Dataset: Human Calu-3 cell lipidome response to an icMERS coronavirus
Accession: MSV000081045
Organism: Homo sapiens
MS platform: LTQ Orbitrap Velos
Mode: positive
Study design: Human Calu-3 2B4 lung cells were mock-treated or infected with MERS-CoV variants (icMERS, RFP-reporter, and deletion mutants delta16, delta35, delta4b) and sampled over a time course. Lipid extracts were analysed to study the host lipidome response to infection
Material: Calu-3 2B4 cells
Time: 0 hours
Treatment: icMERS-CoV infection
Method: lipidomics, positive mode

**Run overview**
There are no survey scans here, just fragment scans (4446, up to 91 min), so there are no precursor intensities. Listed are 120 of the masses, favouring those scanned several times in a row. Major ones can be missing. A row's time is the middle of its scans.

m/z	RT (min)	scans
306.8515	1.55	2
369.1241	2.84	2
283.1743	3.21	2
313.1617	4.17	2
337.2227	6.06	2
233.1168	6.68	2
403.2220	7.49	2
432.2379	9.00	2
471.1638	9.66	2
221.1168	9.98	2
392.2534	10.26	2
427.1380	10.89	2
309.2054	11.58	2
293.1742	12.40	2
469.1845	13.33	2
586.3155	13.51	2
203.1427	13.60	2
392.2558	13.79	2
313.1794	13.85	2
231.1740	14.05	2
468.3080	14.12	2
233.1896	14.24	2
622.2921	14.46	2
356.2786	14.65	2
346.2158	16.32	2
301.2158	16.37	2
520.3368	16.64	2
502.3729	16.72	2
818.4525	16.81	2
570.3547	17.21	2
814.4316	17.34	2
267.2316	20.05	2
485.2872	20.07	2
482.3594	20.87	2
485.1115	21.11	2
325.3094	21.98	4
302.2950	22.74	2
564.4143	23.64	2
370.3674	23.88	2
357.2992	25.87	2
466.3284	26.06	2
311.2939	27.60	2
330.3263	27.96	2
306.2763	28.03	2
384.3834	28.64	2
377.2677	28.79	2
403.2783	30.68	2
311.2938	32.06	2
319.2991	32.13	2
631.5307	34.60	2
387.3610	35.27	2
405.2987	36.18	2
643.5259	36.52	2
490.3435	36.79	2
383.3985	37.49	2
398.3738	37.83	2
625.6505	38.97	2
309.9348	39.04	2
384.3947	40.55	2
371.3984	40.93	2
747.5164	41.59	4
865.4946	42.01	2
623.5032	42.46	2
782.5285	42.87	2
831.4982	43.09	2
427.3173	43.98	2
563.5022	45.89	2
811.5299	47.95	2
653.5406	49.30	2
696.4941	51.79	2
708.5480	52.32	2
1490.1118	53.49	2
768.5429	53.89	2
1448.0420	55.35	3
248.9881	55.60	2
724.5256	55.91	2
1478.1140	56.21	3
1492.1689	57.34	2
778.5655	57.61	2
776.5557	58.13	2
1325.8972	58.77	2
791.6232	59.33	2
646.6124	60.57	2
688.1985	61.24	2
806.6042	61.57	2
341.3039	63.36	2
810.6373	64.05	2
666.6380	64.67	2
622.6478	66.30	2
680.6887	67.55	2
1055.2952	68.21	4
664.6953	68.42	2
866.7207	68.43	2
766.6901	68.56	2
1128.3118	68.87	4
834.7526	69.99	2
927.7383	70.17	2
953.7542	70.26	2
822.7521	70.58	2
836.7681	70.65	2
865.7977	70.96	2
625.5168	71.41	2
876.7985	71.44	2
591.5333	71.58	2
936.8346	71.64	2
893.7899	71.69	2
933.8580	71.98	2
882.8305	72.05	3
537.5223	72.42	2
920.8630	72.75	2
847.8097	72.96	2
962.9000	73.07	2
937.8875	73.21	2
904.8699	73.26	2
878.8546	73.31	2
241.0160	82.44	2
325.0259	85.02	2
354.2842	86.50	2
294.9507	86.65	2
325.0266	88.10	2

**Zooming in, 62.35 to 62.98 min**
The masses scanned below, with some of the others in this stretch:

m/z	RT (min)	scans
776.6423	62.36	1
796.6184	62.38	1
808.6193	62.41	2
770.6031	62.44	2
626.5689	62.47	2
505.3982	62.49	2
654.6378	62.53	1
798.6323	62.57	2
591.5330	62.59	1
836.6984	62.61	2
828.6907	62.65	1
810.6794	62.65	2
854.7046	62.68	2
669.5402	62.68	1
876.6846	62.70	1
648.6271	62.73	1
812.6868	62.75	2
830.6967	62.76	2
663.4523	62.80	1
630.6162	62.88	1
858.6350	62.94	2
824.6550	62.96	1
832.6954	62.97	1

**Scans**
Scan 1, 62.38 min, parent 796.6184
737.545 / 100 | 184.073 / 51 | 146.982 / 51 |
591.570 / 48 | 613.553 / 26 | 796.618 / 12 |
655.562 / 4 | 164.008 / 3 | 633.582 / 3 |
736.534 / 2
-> Ion formula probably C44H88NNaO7P+. Likely class: Glycerophospholipids.
Annotated peaks:
  796.618 C44H88NNaO7P+ (precursor)
  737.545 C41H79NaO7P+ (loss of C3H9N)
  591.570 C39H75O3+
  146.982 C2H5NaO4P+

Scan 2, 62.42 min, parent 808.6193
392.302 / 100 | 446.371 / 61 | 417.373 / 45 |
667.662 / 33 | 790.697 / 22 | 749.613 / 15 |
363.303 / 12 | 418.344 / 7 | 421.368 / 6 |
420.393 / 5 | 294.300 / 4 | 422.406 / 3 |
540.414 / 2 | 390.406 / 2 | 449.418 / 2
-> The ion is C47H87NO7P+. A better scan would help confirm this.

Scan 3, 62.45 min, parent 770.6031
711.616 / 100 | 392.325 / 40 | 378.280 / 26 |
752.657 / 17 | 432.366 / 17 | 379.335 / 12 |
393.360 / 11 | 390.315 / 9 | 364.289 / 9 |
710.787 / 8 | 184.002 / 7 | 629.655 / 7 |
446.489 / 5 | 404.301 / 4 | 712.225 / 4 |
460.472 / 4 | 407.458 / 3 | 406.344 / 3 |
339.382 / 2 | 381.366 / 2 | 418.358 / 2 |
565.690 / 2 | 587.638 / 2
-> Ion formula probably C44H85NO7P+.

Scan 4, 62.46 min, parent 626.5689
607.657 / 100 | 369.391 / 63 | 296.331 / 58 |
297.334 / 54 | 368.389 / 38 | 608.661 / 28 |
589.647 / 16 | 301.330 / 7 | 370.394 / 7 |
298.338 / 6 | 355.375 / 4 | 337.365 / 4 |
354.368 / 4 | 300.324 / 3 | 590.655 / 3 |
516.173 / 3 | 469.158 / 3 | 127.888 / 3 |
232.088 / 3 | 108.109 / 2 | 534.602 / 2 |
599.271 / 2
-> Ion formula probably C38H76NO5+. A better scan would help confirm this.

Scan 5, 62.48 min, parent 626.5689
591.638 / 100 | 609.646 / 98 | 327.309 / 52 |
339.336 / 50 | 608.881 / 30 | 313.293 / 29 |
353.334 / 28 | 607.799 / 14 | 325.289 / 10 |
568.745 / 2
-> Ion formula probably C38H76NO5+. A better scan would help confirm this. Some main peaks are unassigned, so the spectrum may be mixed.

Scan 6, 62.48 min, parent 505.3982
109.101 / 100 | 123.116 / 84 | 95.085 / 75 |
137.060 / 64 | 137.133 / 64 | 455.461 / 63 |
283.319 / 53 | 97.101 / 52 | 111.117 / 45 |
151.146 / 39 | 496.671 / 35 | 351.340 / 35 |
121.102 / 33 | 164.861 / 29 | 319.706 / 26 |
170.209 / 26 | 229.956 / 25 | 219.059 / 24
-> Ion formula probably C30H53N2O4+. A better scan would help confirm this.
Annotated peaks:
  137.133 C10H17+
  137.060 C8H9O2+
  123.116 C9H15+
  121.102 C9H13+
  111.117 C8H15+
  109.101 C8H13+
  97.101 C7H13+
  95.085 C7H11+

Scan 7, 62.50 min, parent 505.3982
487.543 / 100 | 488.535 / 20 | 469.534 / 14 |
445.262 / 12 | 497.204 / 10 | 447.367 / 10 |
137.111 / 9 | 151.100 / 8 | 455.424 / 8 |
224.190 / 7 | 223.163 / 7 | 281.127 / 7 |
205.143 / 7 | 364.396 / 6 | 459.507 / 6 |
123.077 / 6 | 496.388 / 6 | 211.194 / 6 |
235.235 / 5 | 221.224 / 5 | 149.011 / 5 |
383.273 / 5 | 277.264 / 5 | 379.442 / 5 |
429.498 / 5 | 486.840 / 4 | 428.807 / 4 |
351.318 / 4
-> Ion formula probably C30H53N2O4+. A better scan would help confirm this.

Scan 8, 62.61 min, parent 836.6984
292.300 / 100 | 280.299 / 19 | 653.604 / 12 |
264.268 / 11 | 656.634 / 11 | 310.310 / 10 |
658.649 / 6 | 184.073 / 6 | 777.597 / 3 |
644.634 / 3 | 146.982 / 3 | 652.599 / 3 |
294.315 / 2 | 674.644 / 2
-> Tentatively the lipid HexCer 44:3;O2 (C50H93NO8, [M+H]+).
Annotated peaks:
  658.649 C44H84NO2+ (loss of C6H10O6)
  656.634 C44H82NO2+ (loss of C6H12O6)
  653.604 C41H81O5+ (loss of C9H13NO3)
  310.310 C20H40NO+
  292.300 C20H38N+
  280.299 C19H38N+
  264.268 C18H34N+

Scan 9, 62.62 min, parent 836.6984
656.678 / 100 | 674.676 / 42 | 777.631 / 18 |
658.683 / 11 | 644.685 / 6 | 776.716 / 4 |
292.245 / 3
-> The ion is C50H94NO8+. A better scan would help confirm this.

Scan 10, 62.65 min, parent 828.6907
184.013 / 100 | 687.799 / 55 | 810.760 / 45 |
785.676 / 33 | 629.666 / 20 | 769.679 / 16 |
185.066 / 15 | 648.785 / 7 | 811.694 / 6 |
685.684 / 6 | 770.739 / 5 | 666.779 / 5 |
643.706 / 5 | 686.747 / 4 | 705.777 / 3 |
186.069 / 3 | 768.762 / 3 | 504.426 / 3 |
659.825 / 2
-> Ion formula probably C48H94NO9+. A better scan would help confirm this. Some main peaks are unassigned, so the spectrum may be mixed.

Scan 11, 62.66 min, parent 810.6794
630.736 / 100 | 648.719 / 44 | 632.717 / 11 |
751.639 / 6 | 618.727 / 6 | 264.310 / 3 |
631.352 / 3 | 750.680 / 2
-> The ion is C48H92NO8+. A better scan would help confirm this. Some main peaks are unassigned, so the spectrum may be mixed.

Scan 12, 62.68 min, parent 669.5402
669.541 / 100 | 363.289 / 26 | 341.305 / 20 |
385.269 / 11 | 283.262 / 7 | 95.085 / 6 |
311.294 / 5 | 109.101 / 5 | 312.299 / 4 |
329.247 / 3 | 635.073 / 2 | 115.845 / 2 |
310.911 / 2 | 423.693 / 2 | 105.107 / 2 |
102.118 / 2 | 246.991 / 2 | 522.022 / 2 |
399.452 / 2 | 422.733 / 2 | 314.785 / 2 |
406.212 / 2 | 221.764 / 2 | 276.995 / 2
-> Ion formula probably C41H74NaO5+.
Annotated peaks:
  669.541 C41H74NaO5+ (precursor)
  385.269 C23H38NaO3+
  363.289 C23H39O3+
  341.305 C21H41O3+
  329.247 C22H33O2+
  311.294 C20H39O2+
  283.262 C18H35O2+
  109.101 C8H13+
  95.085 C7H11+

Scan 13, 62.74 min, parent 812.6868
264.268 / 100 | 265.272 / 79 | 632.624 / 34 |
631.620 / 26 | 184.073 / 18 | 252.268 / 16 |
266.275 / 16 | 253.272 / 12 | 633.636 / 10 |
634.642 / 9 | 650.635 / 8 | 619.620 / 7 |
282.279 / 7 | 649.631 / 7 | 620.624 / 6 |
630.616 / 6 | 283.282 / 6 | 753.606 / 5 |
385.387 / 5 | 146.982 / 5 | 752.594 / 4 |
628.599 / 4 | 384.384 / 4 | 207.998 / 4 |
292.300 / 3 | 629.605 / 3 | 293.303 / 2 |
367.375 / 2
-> Tentatively the lipid PC O-40:1 (C48H96NO7P, [M+H-H2O]+). Another ion of the same compound would help confirm this.
Annotated peaks:
  630.616 C42H80NO2+ (loss of C6H15O4P)
  282.279 C18H36NO+
  264.268 C18H34N+
  252.268 C17H34N+
  184.073 C5H15NO4P+

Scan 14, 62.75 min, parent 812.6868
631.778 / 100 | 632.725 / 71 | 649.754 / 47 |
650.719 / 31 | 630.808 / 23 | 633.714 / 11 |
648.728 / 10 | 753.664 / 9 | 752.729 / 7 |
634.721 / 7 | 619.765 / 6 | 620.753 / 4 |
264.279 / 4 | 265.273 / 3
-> Ion formula probably C48H95NO6P+. Another ion of the same compound would help confirm this. Some main peaks are unassigned, so the spectrum may be mixed.

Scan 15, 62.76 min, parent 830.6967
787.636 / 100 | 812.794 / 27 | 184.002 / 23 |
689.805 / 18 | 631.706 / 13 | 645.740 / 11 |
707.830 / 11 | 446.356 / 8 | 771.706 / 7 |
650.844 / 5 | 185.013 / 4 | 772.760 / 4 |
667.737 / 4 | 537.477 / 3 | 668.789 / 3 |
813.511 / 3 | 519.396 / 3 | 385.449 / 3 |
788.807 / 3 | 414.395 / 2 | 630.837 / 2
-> The ion is C48H97NO7P+. A better scan would help confirm this. Some main peaks are unassigned, so the spectrum may be mixed.

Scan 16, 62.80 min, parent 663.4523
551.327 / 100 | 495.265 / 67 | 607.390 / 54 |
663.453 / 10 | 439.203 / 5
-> [M+H]+ of C42H63O4P; probably Tris(2,4-di-tert-butylphenyl)phosphate, CC(C)(C)c1ccc(OP(=O)(Oc2ccc(C(C)(C)C)cc2C(C)(C)C)Oc2ccc(C(C)(C)C)cc2C(C)(C)C)c(C(C)(C)C)c1 or a near isomer. Likely class: Organic phosphoric acids and derivatives.
Annotated peaks:
  663.453 C42H64O4P+ (precursor)
  607.390 C38H56O4P+ (loss of C4H8)
  551.327 C34H48O4P+ (loss of C8H16)
  495.265 C30H40O4P+ (loss of C12H24)
  439.203 C26H32O4P+
Chance of each structure for C42H63O4P [M+H]+:
  0.40 Tris(2,4-di-tert-butylphenyl)phosphate, CC(C)(C)c1ccc(OP(=O)(Oc2ccc(C(C)(C)C)cc2C(C)(C)C)Oc2ccc(C(C)(C)C)cc2C(C)(C)C)c(C(C)(C)C)c1
  0.04 tris(3,5-ditert-butylphenyl) phosphate, CC(C)(C)c1cc(OP(=O)(Oc2cc(C(C)(C)C)cc(C(C)(C)C)c2)Oc2cc(C(C)(C)C)cc(C(C)(C)C)c2)cc(C(C)(C)C)c1
  0.56 none of these

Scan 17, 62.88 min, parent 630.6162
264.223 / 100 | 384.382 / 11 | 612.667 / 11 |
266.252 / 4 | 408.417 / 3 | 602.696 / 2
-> The ion is C42H80NO2+. A better scan would help confirm this.

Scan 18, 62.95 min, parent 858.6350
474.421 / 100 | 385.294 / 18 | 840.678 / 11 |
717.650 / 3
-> The ion is C51H89NO7P+. Likely class: Glycerophospholipids. A better scan would help confirm this.

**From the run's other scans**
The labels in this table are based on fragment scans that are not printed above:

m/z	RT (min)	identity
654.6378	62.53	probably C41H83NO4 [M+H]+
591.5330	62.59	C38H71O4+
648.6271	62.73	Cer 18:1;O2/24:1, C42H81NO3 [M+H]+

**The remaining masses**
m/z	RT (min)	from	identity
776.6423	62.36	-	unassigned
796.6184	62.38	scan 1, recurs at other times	tentatively C44H88NNaO7P+ (perhaps background, or a peak's tail)
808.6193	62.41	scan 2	probably C47H87NO7P+
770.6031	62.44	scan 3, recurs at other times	tentatively C44H85NO7P+ (perhaps background, or a peak's tail)
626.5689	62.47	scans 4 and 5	tentatively C38H76NO5+
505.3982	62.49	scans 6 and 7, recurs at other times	tentatively C30H53N2O4+ (perhaps background, or a peak's tail)
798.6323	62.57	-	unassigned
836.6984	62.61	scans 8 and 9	tentatively HexCer 44:3;O2, C50H93NO8 [M+H]+
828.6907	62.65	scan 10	tentatively C48H94NO9+ (the spectrum may be mixed)
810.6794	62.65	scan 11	probably C48H92NO8+ (the spectrum may be mixed)
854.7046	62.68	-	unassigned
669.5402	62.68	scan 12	tentatively C41H74NaO5+
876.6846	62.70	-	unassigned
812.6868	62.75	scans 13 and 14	tentatively PC O-40:1, C48H96NO7P [M+H-H2O]+
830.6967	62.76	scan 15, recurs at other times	probably C48H97NO7P+ (the spectrum may be mixed) (perhaps background, or a peak's tail)
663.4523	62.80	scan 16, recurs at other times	likely Tris(2,4-di-tert-butylphenyl)phosphate or an isomer, C42H63O4P [M+H]+, usually a lab contaminant (perhaps background, or a peak's tail)
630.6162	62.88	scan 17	probably C42H80NO2+
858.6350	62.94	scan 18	probably C51H89NO7P+
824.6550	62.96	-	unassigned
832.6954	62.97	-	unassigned